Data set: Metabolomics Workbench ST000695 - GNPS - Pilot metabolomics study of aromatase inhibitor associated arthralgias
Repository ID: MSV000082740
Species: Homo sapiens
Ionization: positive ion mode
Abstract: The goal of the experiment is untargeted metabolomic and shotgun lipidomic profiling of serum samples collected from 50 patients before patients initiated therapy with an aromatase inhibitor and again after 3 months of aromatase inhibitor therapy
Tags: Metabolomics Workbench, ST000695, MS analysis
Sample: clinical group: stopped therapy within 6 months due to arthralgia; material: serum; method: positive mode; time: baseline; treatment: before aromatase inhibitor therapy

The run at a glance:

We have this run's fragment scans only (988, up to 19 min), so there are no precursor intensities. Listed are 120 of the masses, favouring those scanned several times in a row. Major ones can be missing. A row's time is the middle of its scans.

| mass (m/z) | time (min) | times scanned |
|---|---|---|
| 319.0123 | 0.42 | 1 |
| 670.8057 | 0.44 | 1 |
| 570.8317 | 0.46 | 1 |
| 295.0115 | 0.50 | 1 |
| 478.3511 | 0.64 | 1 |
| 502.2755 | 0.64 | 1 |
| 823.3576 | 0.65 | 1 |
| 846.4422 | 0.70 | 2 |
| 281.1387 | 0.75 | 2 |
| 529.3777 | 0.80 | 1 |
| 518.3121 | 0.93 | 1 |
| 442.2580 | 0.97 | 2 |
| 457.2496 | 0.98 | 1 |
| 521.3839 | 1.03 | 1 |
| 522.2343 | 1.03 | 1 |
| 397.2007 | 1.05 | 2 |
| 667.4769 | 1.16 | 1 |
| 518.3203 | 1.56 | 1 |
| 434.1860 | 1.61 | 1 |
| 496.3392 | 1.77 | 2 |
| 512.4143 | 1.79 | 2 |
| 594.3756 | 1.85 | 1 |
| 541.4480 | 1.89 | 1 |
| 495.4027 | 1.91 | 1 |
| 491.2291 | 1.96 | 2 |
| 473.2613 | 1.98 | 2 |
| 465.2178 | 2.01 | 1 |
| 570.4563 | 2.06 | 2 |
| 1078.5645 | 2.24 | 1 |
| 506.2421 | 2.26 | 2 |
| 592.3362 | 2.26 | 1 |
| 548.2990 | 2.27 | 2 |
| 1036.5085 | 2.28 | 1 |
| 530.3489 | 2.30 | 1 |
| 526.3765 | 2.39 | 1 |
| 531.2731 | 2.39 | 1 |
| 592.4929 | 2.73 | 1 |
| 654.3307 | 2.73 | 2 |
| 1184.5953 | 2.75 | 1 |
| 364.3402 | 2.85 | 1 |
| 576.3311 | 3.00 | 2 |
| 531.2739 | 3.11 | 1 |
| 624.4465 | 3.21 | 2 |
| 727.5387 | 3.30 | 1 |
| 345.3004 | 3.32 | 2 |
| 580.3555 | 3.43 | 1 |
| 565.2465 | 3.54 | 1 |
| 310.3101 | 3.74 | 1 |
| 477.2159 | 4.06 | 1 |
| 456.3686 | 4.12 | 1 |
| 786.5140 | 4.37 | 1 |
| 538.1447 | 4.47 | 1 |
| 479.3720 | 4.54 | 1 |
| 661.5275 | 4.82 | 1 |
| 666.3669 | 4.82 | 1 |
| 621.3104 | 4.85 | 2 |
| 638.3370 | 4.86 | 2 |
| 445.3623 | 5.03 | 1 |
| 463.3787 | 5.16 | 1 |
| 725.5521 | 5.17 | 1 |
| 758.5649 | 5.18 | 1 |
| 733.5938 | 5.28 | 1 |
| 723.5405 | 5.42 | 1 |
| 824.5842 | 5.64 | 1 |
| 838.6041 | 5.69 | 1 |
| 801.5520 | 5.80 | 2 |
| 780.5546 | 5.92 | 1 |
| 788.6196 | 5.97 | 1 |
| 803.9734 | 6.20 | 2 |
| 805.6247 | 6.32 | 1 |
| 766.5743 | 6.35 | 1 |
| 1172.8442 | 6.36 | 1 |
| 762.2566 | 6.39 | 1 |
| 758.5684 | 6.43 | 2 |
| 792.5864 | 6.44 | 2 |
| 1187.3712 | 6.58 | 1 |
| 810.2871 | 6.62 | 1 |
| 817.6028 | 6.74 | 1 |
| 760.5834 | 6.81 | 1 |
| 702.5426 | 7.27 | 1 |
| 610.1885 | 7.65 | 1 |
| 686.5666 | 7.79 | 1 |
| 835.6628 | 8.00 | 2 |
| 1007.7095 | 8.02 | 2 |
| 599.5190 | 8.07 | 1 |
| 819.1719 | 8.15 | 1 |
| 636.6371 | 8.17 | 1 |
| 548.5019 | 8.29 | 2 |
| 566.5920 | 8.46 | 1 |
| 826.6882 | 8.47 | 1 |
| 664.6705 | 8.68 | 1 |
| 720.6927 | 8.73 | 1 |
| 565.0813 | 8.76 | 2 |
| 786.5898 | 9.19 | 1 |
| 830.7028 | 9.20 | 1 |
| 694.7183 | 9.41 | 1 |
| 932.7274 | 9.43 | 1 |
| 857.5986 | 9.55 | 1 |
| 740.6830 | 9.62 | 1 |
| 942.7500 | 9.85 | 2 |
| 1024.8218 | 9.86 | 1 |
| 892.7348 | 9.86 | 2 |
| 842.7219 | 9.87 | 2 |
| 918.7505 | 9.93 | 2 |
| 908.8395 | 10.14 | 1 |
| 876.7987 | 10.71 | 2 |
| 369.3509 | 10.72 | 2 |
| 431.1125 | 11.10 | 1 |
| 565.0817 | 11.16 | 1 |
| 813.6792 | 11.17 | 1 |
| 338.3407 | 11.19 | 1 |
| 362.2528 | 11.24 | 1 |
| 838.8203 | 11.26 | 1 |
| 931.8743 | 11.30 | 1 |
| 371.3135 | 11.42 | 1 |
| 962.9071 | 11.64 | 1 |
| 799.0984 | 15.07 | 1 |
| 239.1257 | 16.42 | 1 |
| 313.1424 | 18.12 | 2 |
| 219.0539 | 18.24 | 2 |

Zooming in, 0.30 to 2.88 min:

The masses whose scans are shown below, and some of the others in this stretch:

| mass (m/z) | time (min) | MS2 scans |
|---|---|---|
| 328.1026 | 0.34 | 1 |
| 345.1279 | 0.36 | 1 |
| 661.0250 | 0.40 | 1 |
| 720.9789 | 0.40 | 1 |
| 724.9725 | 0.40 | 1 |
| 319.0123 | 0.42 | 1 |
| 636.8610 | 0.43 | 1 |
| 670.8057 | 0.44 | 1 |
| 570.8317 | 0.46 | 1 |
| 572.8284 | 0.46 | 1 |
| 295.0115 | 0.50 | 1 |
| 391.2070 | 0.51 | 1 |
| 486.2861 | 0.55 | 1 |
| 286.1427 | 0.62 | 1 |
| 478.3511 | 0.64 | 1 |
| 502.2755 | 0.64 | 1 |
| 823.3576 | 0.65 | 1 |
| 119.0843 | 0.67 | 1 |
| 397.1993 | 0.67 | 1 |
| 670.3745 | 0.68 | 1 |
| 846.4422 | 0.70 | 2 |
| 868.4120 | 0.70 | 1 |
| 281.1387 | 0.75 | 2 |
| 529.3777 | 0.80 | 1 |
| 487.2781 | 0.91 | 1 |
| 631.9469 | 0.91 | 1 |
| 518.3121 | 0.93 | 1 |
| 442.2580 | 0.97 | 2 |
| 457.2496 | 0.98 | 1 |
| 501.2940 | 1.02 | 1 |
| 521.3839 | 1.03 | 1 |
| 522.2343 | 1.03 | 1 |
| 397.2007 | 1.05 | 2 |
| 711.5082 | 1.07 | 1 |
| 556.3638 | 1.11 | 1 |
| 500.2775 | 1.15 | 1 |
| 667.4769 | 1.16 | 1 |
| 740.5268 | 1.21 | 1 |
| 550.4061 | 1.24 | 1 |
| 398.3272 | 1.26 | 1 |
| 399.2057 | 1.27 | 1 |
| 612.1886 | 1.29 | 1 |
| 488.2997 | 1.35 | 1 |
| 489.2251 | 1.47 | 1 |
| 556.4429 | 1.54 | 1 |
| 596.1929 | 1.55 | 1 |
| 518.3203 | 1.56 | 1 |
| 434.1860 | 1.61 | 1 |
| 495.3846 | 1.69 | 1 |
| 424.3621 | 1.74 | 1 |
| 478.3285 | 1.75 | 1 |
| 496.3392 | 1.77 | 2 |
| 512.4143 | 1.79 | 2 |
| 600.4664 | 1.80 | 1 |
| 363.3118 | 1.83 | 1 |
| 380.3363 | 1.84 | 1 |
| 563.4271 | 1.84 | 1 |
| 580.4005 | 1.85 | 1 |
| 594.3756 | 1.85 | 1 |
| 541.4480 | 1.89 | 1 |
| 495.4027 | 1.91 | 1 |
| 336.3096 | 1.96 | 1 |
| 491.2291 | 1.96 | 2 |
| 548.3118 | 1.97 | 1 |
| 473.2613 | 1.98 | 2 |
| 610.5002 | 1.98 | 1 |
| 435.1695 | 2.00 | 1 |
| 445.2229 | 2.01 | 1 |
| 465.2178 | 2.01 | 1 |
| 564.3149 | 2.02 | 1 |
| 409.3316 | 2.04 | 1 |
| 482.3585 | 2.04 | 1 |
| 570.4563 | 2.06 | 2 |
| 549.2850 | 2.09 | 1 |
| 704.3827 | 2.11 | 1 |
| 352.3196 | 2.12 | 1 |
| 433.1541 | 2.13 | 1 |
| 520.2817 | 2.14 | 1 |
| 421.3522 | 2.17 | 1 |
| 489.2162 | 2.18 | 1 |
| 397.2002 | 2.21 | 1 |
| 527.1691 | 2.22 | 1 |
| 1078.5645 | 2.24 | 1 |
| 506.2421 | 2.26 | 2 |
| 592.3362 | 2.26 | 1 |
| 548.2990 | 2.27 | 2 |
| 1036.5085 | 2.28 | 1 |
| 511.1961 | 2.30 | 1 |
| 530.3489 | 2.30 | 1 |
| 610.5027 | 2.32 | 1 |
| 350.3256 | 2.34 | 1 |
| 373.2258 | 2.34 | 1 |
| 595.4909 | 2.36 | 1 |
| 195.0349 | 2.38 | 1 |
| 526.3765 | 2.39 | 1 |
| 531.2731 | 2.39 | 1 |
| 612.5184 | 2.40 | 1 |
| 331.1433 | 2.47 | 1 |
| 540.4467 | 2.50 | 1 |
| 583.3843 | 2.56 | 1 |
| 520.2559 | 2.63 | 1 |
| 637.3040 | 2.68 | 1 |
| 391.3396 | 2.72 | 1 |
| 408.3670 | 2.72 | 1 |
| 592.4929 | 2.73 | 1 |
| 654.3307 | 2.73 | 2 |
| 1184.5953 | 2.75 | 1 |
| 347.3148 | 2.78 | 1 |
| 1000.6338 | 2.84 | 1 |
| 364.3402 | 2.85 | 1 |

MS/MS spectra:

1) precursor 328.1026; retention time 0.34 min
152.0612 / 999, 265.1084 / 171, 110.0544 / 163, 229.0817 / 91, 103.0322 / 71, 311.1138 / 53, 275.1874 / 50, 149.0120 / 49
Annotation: Ion formula C14H18NO8+; adduct and structure open. This ion alone may not settle the call.

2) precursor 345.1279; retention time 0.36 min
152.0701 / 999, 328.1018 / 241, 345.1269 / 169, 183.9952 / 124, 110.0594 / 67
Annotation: Acetaminophen glucuronide, CC(=O)Nc1ccc(OC2OC(C(=O)O)C(O)C(O)C2O)cc1 or a close isomer (C14H17NO8, [M+NH4]+). Confidence 0.95.
Assigned peaks:
345.1269: precursor
328.1018: C14H18NO8+
152.0701: C8H10NO2+
110.0594: C6H8NO+

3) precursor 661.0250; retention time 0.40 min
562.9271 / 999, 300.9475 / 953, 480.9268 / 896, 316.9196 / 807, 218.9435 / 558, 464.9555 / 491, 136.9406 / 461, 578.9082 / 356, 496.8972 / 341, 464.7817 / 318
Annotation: Reads as inorganic or metal-containing ion. Confidence 0.80.

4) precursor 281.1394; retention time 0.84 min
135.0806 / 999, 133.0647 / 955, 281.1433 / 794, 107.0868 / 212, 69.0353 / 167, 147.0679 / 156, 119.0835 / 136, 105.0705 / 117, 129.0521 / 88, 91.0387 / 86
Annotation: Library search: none. Formula: undetermined. Fragments with one fitting formula: 107.0868 C8H11+, 105.0705 C8H9+, 91.0387 C3H7O3+.

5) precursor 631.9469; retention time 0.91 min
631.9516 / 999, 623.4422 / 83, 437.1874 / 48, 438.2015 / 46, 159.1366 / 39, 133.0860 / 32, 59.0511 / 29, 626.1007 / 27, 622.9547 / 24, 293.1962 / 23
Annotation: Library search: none. Formula: undetermined.

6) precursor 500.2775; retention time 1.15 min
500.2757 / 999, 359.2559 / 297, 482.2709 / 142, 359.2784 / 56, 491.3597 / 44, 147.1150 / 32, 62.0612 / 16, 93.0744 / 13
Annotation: LPE 20:5, C25H42NO7P, [M+H]+; lysophosphatidylethanolamine by its class-specific fragments.
Assigned peaks:
500.2757: precursor
482.2709: C25H41NO6P+
62.0612: C2H8NO+

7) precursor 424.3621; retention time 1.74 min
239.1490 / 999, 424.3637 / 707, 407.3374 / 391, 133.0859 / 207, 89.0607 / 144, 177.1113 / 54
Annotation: Likely Laureth-5, CCCCCCCCCCCCOCCOCCOCCOCCOCCO or a close isomer (C22H46O6, [M+NH4]+). Confidence 0.78.
Assigned peaks:
424.3637: precursor
407.3374: C22H47O6+
239.1490: C10H23O6+

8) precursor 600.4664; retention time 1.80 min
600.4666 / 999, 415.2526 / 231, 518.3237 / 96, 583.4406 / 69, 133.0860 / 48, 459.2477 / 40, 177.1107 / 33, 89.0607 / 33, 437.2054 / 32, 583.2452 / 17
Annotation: [M+NH4]+ of C30H62O10; a weak lead is Polidocanol, CCCCCCCCCCCCOCCOCCOCCOCCOCCOCCOCCOCCOCCO or something close to it. Confidence 0.66. Likely class: Organooxygen compounds.
Assigned peaks:
600.4666: precursor
583.4406: C30H63O10+
415.2526: C18H39O10+
133.0860: C6H13O3+
89.0607: C4H9O2+

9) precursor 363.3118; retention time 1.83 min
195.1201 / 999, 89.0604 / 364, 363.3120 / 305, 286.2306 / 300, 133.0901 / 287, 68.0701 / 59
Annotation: Tentative composition C20H43O5+. This scan alone may not settle the call.

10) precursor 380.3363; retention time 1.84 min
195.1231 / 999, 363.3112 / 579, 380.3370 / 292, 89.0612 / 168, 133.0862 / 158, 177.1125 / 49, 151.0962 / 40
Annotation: Likely 3,6,9,12-Tetraoxatetracosan-1-ol, CCCCCCCCCCCCOCCOCCOCCOCCO or a close isomer (C20H42O5, [M+NH4]+). Confidence 0.79. Likely class: Organooxygen compounds.
Assigned peaks:
380.3370: precursor
363.3112: C20H43O5+
195.1231: C8H19O5+
151.0962: C6H15O4+

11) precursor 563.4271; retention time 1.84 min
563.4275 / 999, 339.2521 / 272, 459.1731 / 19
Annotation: Tentative composition C32H60NaO6+. This ion alone may not settle the call. Confidence 0.80.

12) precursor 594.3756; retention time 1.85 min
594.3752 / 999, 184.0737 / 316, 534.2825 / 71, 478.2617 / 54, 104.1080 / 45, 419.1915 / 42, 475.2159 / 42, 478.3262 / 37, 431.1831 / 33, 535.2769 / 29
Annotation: Tentatively the lipid PC 21:1;O (C29H56NO9P, [M+H]+). Confidence 0.51.
Assigned peaks:
594.3752: precursor
184.0737: C5H15NO4P+
104.1080: C5H14NO+

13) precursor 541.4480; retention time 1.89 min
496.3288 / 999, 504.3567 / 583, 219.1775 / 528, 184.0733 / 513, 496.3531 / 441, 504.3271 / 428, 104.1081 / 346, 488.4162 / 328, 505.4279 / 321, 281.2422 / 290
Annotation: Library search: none. Formula: undetermined. Neutral losses: 2 H2O to 505.4279. Fragments with one fitting formula: 104.1081 C5H14NO+. Commonly read as 104.1081 (choline), though other structures fit.

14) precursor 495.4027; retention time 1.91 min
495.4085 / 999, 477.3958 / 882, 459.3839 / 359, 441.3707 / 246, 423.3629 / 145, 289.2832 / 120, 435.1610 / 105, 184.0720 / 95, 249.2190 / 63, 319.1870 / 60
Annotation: Tentative composition C30H55O5+. This scan alone may not settle the call. Confidence 0.75.
Assigned peaks:
495.4085: precursor
477.3958: C30H53O4+
459.3839: C30H51O3+
441.3707: C30H49O2+
423.3629: C30H47O+
Candidates for C30H54O5 [M+H]+, with the chance of each:
0.18 CC(C)(O)CCCC(C)(O)C1CCC2(C)C1C(O)CC1C3(C)CCC(O)C(C)(C)C3C(O)CC12C
0.82 none of these

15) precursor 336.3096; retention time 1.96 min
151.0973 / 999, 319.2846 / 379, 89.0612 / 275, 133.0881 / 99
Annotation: Likely Triethylene Glycol Monododecyl Ether, CCCCCCCCCCCCOCCOCCOCCO or a close isomer (C18H38O4, [M+NH4]+). Confidence 0.71.
Assigned peaks:
319.2846: C18H39O4+
151.0973: C6H15O4+

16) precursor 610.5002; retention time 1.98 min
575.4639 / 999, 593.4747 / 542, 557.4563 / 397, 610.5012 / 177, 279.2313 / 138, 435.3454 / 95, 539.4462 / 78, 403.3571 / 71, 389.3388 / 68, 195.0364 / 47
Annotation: Ion formula C36H68NO6+; adduct and structure open. This scan alone may not settle the call.

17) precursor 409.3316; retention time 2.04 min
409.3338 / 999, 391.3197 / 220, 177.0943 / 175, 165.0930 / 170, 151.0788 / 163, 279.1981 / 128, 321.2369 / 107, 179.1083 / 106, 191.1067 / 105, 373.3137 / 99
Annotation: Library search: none. Formula: undetermined. Neutral losses: 2 H2O to 373.3137.

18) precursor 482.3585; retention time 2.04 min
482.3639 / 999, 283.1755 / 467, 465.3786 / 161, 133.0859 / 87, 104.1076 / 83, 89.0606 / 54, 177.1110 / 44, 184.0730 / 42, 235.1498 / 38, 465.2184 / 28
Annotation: Tentative composition C24H53NO6P+.

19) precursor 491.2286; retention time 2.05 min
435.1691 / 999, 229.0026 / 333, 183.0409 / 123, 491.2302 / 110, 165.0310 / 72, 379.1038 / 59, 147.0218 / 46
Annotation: Tentative composition C23H41O7P2+. Confidence 0.59.
Assigned peaks:
491.2302: precursor
435.1691: C19H33O7P2+
229.0026: C5H11O6P2+
165.0310: C5H10O4P+
147.0218: C5H8O3P+

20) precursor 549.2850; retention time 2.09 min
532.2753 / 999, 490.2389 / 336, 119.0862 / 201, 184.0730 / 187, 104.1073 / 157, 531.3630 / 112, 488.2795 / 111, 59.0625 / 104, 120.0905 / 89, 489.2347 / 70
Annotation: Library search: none. Formula: undetermined. Fragments with one fitting formula: 119.0862 C9H11+, 104.1073 C5H14NO+. Commonly read as 104.1073 (choline), though other structures fit.

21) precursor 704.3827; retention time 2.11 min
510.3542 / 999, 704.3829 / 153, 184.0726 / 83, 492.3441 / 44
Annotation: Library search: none. Formula candidates: C34H58NO14+ 0.09.

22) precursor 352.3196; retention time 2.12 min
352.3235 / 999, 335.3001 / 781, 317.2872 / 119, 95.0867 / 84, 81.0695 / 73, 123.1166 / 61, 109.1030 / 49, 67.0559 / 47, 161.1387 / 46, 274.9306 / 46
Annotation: Tentative composition C22H42NO2+. This scan alone may not settle the call.

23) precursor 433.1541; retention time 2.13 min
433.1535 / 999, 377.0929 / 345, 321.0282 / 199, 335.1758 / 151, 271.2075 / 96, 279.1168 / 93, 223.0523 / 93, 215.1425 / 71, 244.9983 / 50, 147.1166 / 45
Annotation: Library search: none. Formula: undetermined. Neutral losses: C4H8 to 377.0929. Fragments with one fitting formula: 147.1166 C11H15+.

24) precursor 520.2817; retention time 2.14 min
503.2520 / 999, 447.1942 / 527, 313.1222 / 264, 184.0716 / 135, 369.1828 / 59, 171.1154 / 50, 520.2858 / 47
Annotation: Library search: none. Formula candidates: C30H38N3O5+ 0.12.

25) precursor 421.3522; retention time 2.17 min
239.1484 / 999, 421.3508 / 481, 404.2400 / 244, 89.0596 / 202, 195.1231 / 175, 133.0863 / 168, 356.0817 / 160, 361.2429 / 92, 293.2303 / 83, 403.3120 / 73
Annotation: Tentative composition C23H49O6+. Confidence 0.55.
Assigned peaks:
421.3508: precursor
239.1484: C10H23O6+
195.1231: C8H19O5+
Candidates for C23H48O6 [M+H]+, with the chance of each:
0.10 2-[2-[2-[2-(2-tridecoxyethoxy)ethoxy]ethoxy]ethoxy]ethanol, CCCCCCCCCCCCCOCCOCCOCCOCCOCCO
0.06 CCCCCCCCCC(CCC)OCCOCCOCCOCCOCCO
0.84 none of these

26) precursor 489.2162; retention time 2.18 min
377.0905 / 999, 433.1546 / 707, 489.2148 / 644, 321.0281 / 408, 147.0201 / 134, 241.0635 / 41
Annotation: Tentative composition C23H39O7P2+. This ion alone may not settle the call. Confidence 0.79.
Assigned peaks:
489.2148: precursor
433.1546: C19H31O7P2+
377.0905: C15H23O7P2+
321.0281: C11H15O7P2+
241.0635: C11H14O4P+
147.0201: C5H8O3P+

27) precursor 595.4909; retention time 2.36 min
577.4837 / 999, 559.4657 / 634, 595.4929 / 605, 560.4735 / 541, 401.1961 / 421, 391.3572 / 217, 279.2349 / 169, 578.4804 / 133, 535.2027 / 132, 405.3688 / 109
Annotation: Ion formula C36H67O6+; adduct and structure open. This scan alone may not settle the call.

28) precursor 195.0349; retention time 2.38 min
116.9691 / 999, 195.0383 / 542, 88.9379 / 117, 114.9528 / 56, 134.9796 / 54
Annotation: Reads as inorganic or metal-containing ion. Confidence 0.80.

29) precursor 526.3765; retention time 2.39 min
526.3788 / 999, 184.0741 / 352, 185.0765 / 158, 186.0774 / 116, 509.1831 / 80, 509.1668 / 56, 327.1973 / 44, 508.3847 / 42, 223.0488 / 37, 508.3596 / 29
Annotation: Tentative composition C26H55NO7P+. The selected precursor is its M+2 isotope peak.

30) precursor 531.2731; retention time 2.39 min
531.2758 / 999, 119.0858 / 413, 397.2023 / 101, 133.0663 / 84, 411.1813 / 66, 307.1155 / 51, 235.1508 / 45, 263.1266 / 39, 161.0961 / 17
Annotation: Tentative composition C33H39O6+. This ion alone may not settle the call. Confidence 0.87.
Assigned peaks:
531.2758: precursor
411.1813: C24H27O6+
397.2023: C24H29O5+
161.0961: C11H13O+
119.0858: C9H11+

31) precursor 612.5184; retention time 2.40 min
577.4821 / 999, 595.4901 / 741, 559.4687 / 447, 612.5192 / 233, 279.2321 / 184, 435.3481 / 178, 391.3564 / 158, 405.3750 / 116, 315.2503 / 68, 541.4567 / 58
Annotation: Tentative composition C36H70NO6+. This ion alone may not settle the call. Confidence 0.85.
Assigned peaks:
612.5192: precursor
577.4821: C36H65O5+
405.3750: C27H49O2+
391.3564: C26H47O2+
279.2321: C18H31O2+

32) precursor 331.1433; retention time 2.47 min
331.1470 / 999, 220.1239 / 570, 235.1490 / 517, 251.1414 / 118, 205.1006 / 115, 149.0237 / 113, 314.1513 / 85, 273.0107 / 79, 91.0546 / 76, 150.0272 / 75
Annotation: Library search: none. Formula candidates: C18H20FN2O3+ 0.09. Fragments with one fitting formula: 91.0546 C7H7+.

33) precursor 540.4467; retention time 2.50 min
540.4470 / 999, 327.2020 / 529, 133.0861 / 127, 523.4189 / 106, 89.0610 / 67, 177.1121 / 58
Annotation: C28H62NO8+; most likely C28H58O8 as [M+NH4]+. No structure assigned. Confidence 0.87.
Assigned peaks:
540.4470: precursor
523.4189: C28H59O8+
327.2020: C14H31O8+
Candidates for C28H58O8 [M+NH4]+, with the chance of each:
0.26 CCCCCCCCCCCCCCOCCOCCOCCOCCOCCOCCOCCO
0.06 CCCCCCCCCCCCC(C)OCCOCCOCCOCCOCCOCCOCCO (in silico)
0.68 none of these

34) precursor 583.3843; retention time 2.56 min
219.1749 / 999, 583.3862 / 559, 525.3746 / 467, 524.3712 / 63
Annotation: Tentative composition C33H51N4O5+. Confidence 0.57.
Assigned peaks:
583.3862: precursor
219.1749: C15H23O+
Candidates for C33H47N3O5 [M+NH4]+, with the chance of each:
0.46 CC(C)(C)c1cc(Cn2c(=O)[nH]c(=O)n(Cc3cc(C(C)(C)C)c(O)c(C(C)(C)C)c3)c2=O)cc(C(C)(C)C)c1O
0.54 none of these

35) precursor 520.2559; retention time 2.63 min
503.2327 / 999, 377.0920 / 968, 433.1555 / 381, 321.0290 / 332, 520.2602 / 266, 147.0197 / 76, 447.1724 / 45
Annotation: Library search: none. Formula candidates: C33H34N3O3+ 0.22. Neutral losses: NH3 to 503.2327.

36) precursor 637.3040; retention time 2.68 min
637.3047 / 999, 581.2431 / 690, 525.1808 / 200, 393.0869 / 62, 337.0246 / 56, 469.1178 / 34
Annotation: Tentative composition C33H51O8P2+. This ion alone may not settle the call. Confidence 0.76.
Assigned peaks:
637.3047: precursor
581.2431: C29H43O8P2+
525.1808: C25H35O8P2+
469.1178: C21H27O8P2+
393.0869: C15H23O8P2+

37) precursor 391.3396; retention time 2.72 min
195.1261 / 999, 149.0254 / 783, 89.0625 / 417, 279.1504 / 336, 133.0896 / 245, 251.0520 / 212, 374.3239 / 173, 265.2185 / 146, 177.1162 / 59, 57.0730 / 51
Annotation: Tentative composition C22H47O5+. This scan alone may not settle the call. Much of the strong signal is not assigned to this ion.

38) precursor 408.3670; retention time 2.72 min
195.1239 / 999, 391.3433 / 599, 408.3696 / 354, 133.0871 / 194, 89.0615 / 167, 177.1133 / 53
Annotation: [M+NH4]+ of C22H46O5; a weak lead is 2-[2-[2-(2-tetradecoxyethoxy)ethoxy]ethoxy]ethanol, CCCCCCCCCCCCCCOCCOCCOCCOCCO or something close to it. Confidence 0.51. Likely class: Organooxygen compounds.
Assigned peaks:
408.3696: precursor
391.3433: C22H47O5+
195.1239: C8H19O5+

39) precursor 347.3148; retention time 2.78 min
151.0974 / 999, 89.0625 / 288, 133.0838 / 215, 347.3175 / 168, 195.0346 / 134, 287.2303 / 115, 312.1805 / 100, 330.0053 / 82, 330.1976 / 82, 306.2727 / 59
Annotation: [M+H]+ of C20H42O4; a weak lead is 2-[2-(2-tetradecoxyethoxy)ethoxy]ethanol, CCCCCCCCCCCCCCOCCOCCOCCO or something close to it. Confidence 0.50.
Assigned peaks:
347.3175: precursor
151.0974: C6H15O4+
Candidates for C20H42O4 [M+H]+, with the chance of each:
0.41 2-[2-(2-tetradecoxyethoxy)ethoxy]ethanol, CCCCCCCCCCCCCCOCCOCCOCCO
0.04 2-[2-(2-tetradecan-7-yloxyethoxy)ethoxy]ethanol, CCCCCCCC(CCCCCC)OCCOCCOCCO
0.04 2-[2-(2-tetradecan-5-yloxyethoxy)ethoxy]ethanol, CCCCCCCCCC(CCCC)OCCOCCOCCO
0.03 2-[2-(2-tetradecan-2-yloxyethoxy)ethoxy]ethanol, CCCCCCCCCCCCC(C)OCCOCCOCCO
0.48 none of these

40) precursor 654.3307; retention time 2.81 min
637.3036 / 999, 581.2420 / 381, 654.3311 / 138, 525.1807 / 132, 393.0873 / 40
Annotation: [M+NH4]+ of C33H50O8P2; best candidate, uncertain: CC(C)(C)c1ccc(OP2(=O)OCC3(CO2)COP(=O)(Oc2ccc(C(C)(C)C)cc2C(C)(C)C)OC3)c(C(C)(C)C)c1. Confidence 0.63.
Assigned peaks:
654.3311: precursor
637.3036: C33H51O8P2+
581.2420: C29H43O8P2+
525.1807: C25H35O8P2+
393.0873: C15H23O8P2+
Candidates for C33H50O8P2 [M+NH4]+, with the chance of each:
0.63 CC(C)(C)c1ccc(OP2(=O)OCC3(CO2)COP(=O)(Oc2ccc(C(C)(C)C)cc2C(C)(C)C)OC3)c(C(C)(C)C)c1
0.37 none of these

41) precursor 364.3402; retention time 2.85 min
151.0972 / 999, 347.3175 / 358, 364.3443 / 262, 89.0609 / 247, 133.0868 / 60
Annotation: Elutes with scan 39, and the two masses fit one molecule, C20H42O4, as [M+H]+ there and [M+NH4]+ here. Likely 2-[2-(2-tetradecoxyethoxy)ethoxy]ethanol, CCCCCCCCCCCCCCOCCOCCOCCO or a close isomer (C20H42O4, [M+NH4]+). Confidence 0.72. Likely class: Organooxygen compounds.
Assigned peaks:
364.3443: precursor
347.3175: C20H43O4+
151.0972: C6H15O4+

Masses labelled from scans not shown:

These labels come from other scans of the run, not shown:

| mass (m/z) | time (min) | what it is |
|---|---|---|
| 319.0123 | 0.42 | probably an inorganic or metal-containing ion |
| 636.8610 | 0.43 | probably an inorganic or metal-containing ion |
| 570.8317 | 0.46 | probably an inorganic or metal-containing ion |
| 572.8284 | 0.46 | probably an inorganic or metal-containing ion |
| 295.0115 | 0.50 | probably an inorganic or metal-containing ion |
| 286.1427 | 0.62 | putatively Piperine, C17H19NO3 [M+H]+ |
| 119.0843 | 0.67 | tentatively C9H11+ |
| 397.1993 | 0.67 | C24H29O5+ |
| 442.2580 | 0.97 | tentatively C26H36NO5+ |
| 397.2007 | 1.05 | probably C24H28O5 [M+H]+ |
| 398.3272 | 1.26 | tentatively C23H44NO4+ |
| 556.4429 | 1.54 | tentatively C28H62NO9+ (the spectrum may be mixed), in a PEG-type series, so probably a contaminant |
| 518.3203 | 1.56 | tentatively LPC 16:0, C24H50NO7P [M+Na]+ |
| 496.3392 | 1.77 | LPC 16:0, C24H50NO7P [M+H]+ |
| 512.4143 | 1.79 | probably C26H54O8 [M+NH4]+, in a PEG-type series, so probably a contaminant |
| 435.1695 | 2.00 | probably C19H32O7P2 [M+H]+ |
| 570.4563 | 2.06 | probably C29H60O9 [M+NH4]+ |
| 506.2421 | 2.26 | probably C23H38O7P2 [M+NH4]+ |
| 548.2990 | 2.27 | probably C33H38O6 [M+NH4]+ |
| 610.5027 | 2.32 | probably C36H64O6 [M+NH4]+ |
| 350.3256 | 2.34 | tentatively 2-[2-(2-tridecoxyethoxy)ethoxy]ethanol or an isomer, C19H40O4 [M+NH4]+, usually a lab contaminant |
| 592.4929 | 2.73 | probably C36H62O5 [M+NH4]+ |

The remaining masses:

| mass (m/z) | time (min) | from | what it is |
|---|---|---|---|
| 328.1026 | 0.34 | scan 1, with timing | probably [M+H]+ of the molecule that gives 345.1279 (Acetaminophen glucuronide or an isomer) |
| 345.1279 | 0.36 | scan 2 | Acetaminophen glucuronide or an isomer, C14H17NO8 [M+NH4]+ |
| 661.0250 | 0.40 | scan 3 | probably an inorganic or metal-containing ion |
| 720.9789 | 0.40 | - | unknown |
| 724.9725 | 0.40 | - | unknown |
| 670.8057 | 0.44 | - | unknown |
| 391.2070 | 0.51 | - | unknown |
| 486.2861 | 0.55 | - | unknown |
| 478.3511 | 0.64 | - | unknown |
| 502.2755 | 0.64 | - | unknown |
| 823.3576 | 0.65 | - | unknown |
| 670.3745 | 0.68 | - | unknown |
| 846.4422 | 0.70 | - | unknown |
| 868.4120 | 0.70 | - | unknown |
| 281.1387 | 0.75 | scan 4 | unknown |
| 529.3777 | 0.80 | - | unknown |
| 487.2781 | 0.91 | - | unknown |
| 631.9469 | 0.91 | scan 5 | unknown |
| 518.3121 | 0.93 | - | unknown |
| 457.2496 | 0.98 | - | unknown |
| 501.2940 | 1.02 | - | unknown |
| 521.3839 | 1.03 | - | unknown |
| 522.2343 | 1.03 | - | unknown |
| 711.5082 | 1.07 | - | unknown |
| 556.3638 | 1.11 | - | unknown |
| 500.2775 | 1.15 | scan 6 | LPE 20:5, C25H42NO7P [M+H]+ |
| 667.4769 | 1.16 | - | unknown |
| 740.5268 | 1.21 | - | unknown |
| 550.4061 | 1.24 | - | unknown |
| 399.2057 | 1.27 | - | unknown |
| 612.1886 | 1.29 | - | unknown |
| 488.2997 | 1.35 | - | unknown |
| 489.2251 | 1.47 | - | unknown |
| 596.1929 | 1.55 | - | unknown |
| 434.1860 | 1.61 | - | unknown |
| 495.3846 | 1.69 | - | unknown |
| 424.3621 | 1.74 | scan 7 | likely Laureth-5 or an isomer, C22H46O6 [M+NH4]+, usually a lab contaminant |
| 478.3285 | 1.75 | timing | probably [M+H-H2O]+ of the molecule that gives 496.3392 (LPC 16:0) |
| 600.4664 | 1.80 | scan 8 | tentatively Polidocanol or an isomer, C30H62O10 [M+NH4]+, usually a lab contaminant |
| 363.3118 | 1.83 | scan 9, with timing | probably [M+H]+ of the molecule that gives 380.3363 (likely 3,6,9,12-Tetraoxatetracosan-1-ol or an isomer), usually a lab contaminant |
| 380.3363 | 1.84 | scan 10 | likely 3,6,9,12-Tetraoxatetracosan-1-ol or an isomer, C20H42O5 [M+NH4]+, usually a lab contaminant |
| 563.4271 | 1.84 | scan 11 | tentatively C32H60NaO6+ |
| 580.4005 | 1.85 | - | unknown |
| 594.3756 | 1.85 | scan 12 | tentatively PC 21:1;O, C29H56NO9P [M+H]+ |
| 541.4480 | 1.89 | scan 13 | unknown |
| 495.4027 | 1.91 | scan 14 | tentatively C30H55O5+ |
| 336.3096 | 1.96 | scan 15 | likely Triethylene Glycol Monododecyl Ether or an isomer, C18H38O4 [M+NH4]+, usually a lab contaminant |
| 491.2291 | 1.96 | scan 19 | tentatively C23H41O7P2+ |
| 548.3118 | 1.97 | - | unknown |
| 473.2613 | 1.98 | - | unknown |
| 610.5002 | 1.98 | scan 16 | probably C36H68NO6+ |
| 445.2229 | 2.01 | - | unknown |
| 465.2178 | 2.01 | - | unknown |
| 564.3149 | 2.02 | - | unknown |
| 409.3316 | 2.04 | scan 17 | unknown |
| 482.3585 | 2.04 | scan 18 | tentatively C24H53NO6P+ |
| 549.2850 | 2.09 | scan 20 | unknown |
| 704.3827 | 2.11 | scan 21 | unknown |
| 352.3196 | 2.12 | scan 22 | tentatively C22H42NO2+ |
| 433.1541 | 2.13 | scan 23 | unknown |
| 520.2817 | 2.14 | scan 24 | unknown |
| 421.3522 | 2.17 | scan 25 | tentatively C23H49O6+ |
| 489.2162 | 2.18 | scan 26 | tentatively C23H39O7P2+ |
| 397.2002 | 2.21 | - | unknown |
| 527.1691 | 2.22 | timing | probably [M+K]+ of the molecule that gives 506.2421 (C23H38O7P2) |
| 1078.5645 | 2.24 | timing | probably [2M+NH4]+ of the molecule that gives 548.2990 (C33H38O6) |
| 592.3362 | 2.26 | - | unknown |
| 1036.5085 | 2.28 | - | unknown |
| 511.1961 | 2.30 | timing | probably [M+Na]+ of the molecule that gives 506.2421 (C23H38O7P2) |
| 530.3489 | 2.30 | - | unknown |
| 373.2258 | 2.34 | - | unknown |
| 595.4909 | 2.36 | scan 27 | probably C36H67O6+ |
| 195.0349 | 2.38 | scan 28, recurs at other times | probably an inorganic or metal-containing ion (perhaps background, or a peak's tail) |
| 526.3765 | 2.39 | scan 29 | perhaps an isotope peak of C26H55NO7P+ |
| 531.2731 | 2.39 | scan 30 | tentatively C33H39O6+ |
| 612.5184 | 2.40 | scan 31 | tentatively C36H70NO6+ |
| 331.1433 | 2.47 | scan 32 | unknown |
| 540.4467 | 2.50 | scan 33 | probably C28H58O8 [M+NH4]+ |
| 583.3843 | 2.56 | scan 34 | tentatively C33H51N4O5+ |
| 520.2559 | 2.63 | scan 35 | unknown |
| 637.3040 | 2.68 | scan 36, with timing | probably [M+H]+ of the molecule that gives 654.3307 (C33H50O8P2), usually a lab contaminant |
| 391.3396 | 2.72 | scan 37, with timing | probably [M+H]+ of the molecule that gives 408.3670 (C22H46O5), usually a lab contaminant |
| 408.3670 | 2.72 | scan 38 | tentatively 2-[2-[2-(2-tetradecoxyethoxy)ethoxy]ethoxy]ethanol or an isomer, C22H46O5 [M+NH4]+, usually a lab contaminant |
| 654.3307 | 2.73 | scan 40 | tentatively CC(C)(C)c1ccc(OP2(=O)OCC3(CO2)COP(=O)(Oc2ccc(C(C)(C)C)cc2C(C)(C)C)OC3)c(C(C)(C)C)c1, C33H50O8P2 [M+NH4]+, usually a lab contaminant |
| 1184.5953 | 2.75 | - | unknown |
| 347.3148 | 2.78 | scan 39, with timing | probably [M+H]+ of the molecule that gives 364.3402 (likely 2-[2-(2-tetradecoxyethoxy)ethoxy]ethanol or an isomer), usually a lab contaminant |
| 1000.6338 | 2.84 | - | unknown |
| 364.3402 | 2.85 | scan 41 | likely 2-[2-(2-tetradecoxyethoxy)ethoxy]ethanol or an isomer, C20H42O4 [M+NH4]+, usually a lab contaminant |

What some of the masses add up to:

- At 0.36 min, 2 masses probably come from one molecule, Acetaminophen glucuronide or an isomer (C14H17NO8): 345.1279 [M+NH4]+ and 328.1026 [M+H]+.
- At 1.77 min, 2 masses probably come from one molecule, LPC 16:0 (C24H50NO7P): 496.3392 [M+H]+ and 478.3285 [M+H-H2O]+.
- At 1.84 min, 2 masses probably come from one molecule, likely 3,6,9,12-Tetraoxatetracosan-1-ol or an isomer (C20H42O5), usually a lab contaminant: 380.3363 [M+NH4]+ and 363.3118 [M+H]+.
- At 2.26 min, 3 masses probably come from one molecule, C23H38O7P2: 506.2421 [M+NH4]+, 511.1961 [M+Na]+ and 527.1691 [M+K]+.
- At 2.27 min, 2 masses probably come from one molecule, C33H38O6: 548.2990 [M+NH4]+ and 1078.5645 [2M+NH4]+.
- At 2.72 min, 2 masses probably come from one molecule, tentatively 2-[2-[2-(2-tetradecoxyethoxy)ethoxy]ethoxy]ethanol or an isomer (C22H46O5), usually a lab contaminant: 408.3670 [M+NH4]+ and 391.3396 [M+H]+.
- At 2.73 min, 2 masses probably come from one molecule, tentatively CC(C)(C)c1ccc(OP2(=O)OCC3(CO2)COP(=O)(Oc2ccc(C(C)(C)C)cc2C(C)(C)C)OC3)c(C(C)(C)C)c1 (C33H50O8P2), usually a lab contaminant: 654.3307 [M+NH4]+ and 637.3040 [M+H]+.
- At 2.85 min, 2 masses probably come from one molecule, likely 2-[2-(2-tetradecoxyethoxy)ethoxy]ethanol or an isomer (C20H42O4), usually a lab contaminant: 364.3402 [M+NH4]+ and 347.3148 [M+H]+.